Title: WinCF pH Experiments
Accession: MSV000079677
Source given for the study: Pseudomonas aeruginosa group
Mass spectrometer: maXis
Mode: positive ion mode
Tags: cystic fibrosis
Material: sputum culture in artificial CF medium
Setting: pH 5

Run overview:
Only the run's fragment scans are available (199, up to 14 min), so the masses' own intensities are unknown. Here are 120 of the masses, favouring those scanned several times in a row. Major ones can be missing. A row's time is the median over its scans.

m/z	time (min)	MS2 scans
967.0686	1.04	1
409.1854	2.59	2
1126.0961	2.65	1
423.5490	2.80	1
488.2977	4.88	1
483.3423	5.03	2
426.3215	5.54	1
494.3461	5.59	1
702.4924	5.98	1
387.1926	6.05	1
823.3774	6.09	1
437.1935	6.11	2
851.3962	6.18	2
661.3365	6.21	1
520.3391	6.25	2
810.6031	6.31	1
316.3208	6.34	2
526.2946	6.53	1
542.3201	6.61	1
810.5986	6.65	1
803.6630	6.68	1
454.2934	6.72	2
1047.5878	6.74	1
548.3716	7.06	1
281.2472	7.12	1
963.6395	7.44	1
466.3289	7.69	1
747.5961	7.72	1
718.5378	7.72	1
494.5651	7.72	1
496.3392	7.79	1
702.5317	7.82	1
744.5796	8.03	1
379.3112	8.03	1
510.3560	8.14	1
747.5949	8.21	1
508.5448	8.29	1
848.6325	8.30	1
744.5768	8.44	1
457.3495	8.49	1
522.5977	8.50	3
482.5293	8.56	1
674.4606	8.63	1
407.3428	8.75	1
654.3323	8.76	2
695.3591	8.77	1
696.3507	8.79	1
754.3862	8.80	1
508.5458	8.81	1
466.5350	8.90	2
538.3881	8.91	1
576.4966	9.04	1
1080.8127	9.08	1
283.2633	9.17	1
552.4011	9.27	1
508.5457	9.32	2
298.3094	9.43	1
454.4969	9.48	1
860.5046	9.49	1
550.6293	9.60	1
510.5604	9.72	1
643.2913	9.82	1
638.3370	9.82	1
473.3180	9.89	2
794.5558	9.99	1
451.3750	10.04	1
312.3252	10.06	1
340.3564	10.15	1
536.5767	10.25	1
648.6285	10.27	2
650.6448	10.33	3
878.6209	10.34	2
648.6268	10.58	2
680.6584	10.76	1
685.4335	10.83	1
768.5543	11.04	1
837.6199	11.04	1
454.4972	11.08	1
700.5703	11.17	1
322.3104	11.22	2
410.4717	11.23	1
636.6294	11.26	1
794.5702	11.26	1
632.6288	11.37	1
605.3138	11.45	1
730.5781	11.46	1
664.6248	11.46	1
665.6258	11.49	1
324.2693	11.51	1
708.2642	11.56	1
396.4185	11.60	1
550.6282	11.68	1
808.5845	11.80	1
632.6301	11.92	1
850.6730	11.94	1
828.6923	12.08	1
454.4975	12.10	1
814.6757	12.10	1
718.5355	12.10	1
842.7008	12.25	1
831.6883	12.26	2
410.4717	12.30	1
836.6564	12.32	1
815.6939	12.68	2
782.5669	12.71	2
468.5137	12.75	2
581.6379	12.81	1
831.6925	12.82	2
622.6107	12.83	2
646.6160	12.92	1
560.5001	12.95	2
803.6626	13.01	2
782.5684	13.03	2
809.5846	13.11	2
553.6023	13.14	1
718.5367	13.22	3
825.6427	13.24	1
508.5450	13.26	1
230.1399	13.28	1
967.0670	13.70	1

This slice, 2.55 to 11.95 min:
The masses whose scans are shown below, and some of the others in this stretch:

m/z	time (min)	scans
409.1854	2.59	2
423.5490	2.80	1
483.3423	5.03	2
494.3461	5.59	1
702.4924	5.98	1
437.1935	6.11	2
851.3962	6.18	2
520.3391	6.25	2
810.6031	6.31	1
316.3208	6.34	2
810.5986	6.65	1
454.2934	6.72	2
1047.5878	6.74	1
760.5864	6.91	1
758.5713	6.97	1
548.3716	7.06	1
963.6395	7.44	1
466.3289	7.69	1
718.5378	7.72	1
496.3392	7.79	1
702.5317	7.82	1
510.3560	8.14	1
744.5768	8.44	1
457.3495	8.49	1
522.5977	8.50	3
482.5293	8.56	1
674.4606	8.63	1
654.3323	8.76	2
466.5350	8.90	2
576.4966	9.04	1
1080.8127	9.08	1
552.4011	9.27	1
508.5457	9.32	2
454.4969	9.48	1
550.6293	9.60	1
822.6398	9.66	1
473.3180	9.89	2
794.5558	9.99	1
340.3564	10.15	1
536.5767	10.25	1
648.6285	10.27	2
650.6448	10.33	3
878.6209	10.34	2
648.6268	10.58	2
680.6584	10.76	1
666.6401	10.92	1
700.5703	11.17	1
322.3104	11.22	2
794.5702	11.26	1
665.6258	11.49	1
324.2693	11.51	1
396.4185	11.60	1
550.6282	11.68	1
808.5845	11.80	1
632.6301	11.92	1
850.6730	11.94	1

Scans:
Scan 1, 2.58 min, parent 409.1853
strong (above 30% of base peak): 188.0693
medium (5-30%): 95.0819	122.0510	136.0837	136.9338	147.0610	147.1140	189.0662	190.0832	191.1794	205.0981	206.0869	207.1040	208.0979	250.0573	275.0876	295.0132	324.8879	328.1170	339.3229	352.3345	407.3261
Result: Ion formula C22H25N4O4+; adduct and structure open. A better scan would help confirm this.
Annotated peaks: 189.0662 C10H9N2O2+; 190.0832 C6H12N3O4+; 205.0981 C11H13N2O2+; 207.1040 C15H13N+•; 208.0979 C11H14NO3+; 328.1170 C16H16N4O4+•

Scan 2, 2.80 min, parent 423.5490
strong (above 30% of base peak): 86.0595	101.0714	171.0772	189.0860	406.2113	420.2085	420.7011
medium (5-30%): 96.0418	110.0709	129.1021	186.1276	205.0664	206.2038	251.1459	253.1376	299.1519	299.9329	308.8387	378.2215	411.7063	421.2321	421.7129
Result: Small ions: 101.0714 C4H9N2O+, 86.0595 C4H8NO+.

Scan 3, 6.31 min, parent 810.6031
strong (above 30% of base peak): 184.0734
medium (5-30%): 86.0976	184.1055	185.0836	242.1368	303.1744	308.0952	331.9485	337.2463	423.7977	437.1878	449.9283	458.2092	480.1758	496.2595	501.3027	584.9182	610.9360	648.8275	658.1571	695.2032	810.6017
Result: [M+H]+ of PC 38:4, C46H84NO8P (rule-based lipid annotation).
Annotated peaks: 242.1368 C12H20NO4+; 303.1744 C22H23O+; 810.6017 precursor

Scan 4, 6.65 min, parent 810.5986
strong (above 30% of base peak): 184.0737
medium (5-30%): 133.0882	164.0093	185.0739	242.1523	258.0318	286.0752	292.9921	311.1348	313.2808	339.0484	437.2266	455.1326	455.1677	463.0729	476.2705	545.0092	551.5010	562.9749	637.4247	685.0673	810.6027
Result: Fragments are those of a phosphatidylcholine. Mass fits PC 38:4, C46H84NO8P, as [M+H]+.
Annotated peaks: 551.5010 C35H67O4+; 637.4247 C36H62O7P+; 810.6027 precursor

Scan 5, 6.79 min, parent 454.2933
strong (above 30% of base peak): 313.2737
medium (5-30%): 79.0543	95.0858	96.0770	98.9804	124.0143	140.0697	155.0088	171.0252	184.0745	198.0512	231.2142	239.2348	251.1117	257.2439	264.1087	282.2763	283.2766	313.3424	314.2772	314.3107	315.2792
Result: Ion formula C21H45NO7P+; adduct and structure open. Class: Glycerophospholipids.
Annotated peaks: 79.0543 C6H7+; 95.0858 C7H11+; 124.0143 C6H4O3+•; 140.0697 C7H10NO2+; 198.0512 C5H13NO5P+; 313.2737 C19H37O3+

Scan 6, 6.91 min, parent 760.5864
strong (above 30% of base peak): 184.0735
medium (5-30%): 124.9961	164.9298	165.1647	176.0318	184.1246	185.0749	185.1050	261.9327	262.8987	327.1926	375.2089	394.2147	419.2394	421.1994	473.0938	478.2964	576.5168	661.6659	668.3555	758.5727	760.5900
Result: Lipid: PC 34:1 (C42H82NO8P, [M+H]+).
Annotated peaks: 176.0318 C2H11NO6P+; 327.1926 C14H32O6P+; 421.1994 C19H34O8P+; 760.5900 precursor

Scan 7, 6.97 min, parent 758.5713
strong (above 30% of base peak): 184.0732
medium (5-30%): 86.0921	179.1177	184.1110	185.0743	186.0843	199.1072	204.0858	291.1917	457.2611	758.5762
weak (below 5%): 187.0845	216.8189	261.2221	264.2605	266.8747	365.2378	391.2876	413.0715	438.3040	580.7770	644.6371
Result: phosphatidylcholine; PC 34:2; C42H80NO8P; [M+H]+.
Annotated peaks: 184.1110 C13H14N+; 204.0858 C8H14NO5+; 261.2221 C18H29O+; 758.5762 precursor

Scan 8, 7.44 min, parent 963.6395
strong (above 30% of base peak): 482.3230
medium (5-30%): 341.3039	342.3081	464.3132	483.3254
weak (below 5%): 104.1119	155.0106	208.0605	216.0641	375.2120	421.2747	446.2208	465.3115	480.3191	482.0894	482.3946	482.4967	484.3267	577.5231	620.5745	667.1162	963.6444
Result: Ion formula C46H97N2O14P2+; adduct and structure open. Class: Glycerophospholipids.
Annotated peaks: 341.3039 C21H41O3+; 963.6444 precursor

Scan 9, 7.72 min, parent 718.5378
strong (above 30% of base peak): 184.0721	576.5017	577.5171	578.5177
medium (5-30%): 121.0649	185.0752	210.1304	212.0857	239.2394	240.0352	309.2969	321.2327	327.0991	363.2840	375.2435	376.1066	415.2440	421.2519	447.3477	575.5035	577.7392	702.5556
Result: Ion formula C39H77NO8P+; adduct and structure open.
Annotated peaks: 121.0649 C8H9O+; 415.2440 C18H40O8P+; 575.5035 C37H67O4+; 577.5171 C37H69O4+

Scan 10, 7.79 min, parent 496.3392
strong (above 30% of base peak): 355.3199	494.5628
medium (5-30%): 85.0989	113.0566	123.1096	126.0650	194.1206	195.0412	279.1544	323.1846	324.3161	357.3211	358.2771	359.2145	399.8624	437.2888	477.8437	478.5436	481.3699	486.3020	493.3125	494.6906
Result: lysophosphatidylethanolamine; LPE 19:0; C24H50NO7P; [M+H]+. Branching and the place of the chain on the backbone are not determined.
Annotated peaks: 195.0412 C6H12O5P+; 355.3199 C22H43O3+

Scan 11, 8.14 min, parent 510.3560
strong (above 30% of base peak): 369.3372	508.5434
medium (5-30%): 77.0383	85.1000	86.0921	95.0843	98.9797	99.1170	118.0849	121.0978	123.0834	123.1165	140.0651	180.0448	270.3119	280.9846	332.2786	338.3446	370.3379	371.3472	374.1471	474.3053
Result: [M+H]+ of LPE 20:0, C25H52NO7P (rule-based lipid annotation).
Annotated peaks: 77.0383 C6H5+; 99.1170 C7H15+; 123.1165 C9H15+; 332.2786 C18H38NO4+; 369.3372 C23H45O3+

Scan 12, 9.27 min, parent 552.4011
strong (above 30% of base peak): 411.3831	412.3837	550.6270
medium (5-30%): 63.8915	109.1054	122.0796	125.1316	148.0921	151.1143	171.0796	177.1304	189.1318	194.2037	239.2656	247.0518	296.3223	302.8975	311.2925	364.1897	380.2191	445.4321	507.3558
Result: lysophosphatidylethanolamine; LPE 23:0; C28H58NO7P; [M+H]+.
Annotated peaks: 125.1316 C9H17+; 171.0796 C12H11O+; 311.2925 C20H39O2+; 380.2191 C17H35NO6P+; 411.3831 C26H51O3+

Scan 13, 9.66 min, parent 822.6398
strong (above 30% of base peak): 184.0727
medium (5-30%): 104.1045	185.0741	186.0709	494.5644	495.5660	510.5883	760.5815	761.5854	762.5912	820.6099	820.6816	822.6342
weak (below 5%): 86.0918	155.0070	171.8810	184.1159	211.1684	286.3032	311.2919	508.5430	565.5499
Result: ether phosphatidylcholine; PC O-40:5; C48H88NO7P; [M+H]+. Only the total of carbons and double bonds is known.
Annotated peaks: 211.1684 C13H23O2+; 494.5644 C34H72N+; 508.5430 C34H70NO+; 761.5854 C46H82O6P+; 822.6342 precursor

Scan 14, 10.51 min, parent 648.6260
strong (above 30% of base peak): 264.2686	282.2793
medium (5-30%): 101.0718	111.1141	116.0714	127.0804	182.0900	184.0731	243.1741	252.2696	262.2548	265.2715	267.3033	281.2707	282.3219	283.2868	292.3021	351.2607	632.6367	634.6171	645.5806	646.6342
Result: The fragments point to ceramide: Cer 18:1;O2/24:1, C42H81NO3, [M+H]+.
Annotated peaks: 116.0714 C5H10NO2+; 243.1741 C17H23O+; 252.2696 C17H34N+; 264.2686 C18H34N+; 267.3033 C19H39+; 282.2793 C18H36NO+

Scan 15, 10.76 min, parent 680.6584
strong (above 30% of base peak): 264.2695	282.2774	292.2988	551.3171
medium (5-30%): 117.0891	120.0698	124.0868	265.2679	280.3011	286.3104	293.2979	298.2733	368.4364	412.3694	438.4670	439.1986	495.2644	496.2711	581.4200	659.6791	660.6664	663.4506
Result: Tentative composition C43H86NO4+. A better scan would help confirm this. Much of the strong signal is not assigned to this ion.

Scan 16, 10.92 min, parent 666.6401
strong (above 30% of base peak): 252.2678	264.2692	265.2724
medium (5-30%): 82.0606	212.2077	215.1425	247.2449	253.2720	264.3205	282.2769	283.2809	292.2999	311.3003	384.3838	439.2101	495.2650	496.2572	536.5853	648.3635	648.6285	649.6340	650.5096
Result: Likely formula C42H83NO4 ([M+H]+, ion C42H84NO4+). Class: Sphingolipids.
Annotated peaks: 215.1425 C15H19O+; 252.2678 C17H34N+; 264.2692 C18H34N+; 292.2999 C20H38N+; 384.3838 C24H50NO2+; 648.6285 C42H82NO3+

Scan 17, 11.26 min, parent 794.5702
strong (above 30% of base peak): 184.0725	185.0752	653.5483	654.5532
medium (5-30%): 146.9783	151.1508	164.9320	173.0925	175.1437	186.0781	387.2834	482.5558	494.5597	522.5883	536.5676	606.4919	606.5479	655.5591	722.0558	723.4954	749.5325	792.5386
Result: Ion formula C45H81NO8P+; adduct and structure open.

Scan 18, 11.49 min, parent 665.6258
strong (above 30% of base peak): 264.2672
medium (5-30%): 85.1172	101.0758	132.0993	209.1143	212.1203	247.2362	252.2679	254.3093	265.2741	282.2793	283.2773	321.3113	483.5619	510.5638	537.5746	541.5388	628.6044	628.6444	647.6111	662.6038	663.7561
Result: Tentative composition C42H82NO4+. The selected precursor is its M+1 isotope peak.

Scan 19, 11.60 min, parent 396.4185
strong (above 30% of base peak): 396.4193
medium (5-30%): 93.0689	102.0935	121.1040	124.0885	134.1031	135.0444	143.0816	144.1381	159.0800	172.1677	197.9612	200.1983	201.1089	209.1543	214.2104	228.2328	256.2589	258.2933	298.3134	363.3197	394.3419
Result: Tentative composition C26H54NO+. A better scan would help confirm this. Much of the strong signal is not assigned to this ion.

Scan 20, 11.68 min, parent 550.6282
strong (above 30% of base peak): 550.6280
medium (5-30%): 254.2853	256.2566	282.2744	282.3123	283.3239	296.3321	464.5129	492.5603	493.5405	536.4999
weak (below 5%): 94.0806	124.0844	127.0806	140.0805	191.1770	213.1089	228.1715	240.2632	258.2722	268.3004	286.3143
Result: Tentative composition C38H80N+.

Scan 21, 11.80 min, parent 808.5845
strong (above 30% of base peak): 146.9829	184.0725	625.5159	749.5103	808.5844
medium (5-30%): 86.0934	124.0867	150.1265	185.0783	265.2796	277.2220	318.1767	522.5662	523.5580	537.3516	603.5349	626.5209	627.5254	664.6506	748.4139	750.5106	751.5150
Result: Probably PC 38:5, C46H82NO8P, as [M+H]+.
Annotated peaks: 150.1265 C10H16N+; 537.3516 C27H54O8P+; 603.5349 C39H71O4+; 749.5103 C43H74O8P+; 750.5106 C42H73NO8P+; 808.5844 precursor

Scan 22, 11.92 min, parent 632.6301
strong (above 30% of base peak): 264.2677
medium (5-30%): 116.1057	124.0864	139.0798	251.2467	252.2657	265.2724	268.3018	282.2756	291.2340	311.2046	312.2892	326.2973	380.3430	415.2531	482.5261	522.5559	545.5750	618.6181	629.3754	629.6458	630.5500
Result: A weak lead: Cer 42:1;O2, C42H83NO3, [M+H-H2O]+.
Annotated peaks: 264.2677 C18H34N+; 312.2892 C19H38NO2+; 482.5261 C32H68NO+; 618.6181 C41H80NO2+

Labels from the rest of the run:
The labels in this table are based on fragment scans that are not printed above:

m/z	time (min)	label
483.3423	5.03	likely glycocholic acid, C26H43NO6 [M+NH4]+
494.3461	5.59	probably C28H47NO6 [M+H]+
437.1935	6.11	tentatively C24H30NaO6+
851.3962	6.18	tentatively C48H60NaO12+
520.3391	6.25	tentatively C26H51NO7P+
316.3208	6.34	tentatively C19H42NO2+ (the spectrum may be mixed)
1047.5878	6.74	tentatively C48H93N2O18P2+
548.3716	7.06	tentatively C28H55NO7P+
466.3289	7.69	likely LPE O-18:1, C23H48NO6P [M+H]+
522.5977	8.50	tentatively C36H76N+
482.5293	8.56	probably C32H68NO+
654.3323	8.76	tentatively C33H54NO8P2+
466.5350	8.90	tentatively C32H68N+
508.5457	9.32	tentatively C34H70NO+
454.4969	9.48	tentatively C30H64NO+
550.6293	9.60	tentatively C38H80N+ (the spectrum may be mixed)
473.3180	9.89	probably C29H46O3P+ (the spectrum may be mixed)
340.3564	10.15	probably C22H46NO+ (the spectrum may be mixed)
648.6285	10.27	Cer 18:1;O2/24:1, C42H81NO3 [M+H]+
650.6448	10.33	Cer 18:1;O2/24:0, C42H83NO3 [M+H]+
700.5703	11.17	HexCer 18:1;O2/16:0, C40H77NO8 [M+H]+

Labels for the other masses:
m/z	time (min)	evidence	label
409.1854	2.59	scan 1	probably C22H25N4O4+
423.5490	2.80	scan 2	unknown
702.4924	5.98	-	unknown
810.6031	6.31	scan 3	PC 38:4, C46H84NO8P [M+H]+
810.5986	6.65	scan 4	PC 38:4, C46H84NO8P [M+H]+
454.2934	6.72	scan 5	C21H45NO7P+
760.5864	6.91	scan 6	PC 34:1, C42H82NO8P [M+H]+
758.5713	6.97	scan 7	PC 34:2, C42H80NO8P [M+H]+
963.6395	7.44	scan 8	C46H97N2O14P2+
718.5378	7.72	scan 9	C39H77NO8P+
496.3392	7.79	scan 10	LPE 19:0, C24H50NO7P [M+H]+
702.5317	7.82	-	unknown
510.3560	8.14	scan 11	LPE 20:0, C25H52NO7P [M+H]+
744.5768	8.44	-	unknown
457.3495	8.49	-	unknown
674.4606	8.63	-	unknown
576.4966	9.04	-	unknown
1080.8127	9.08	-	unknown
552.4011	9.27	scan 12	LPE 23:0, C28H58NO7P [M+H]+
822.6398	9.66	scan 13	PC O-40:5, C48H88NO7P [M+H]+
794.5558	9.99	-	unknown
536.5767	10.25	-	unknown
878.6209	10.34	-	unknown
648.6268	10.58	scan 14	Cer 18:1;O2/24:1, C42H81NO3 [M+H]+
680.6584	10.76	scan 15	tentatively C43H86NO4+ (the spectrum may be mixed)
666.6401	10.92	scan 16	probably C42H83NO4 [M+H]+
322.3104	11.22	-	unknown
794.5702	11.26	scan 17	probably C45H81NO8P+
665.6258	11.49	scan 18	perhaps an isotope peak of C42H82NO4+
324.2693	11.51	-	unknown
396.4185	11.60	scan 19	tentatively C26H54NO+ (the spectrum may be mixed)
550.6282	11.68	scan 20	tentatively C38H80N+
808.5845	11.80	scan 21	likely PC 38:5, C46H82NO8P [M+H]+
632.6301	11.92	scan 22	tentatively Cer 42:1;O2, C42H83NO3 [M+H-H2O]+
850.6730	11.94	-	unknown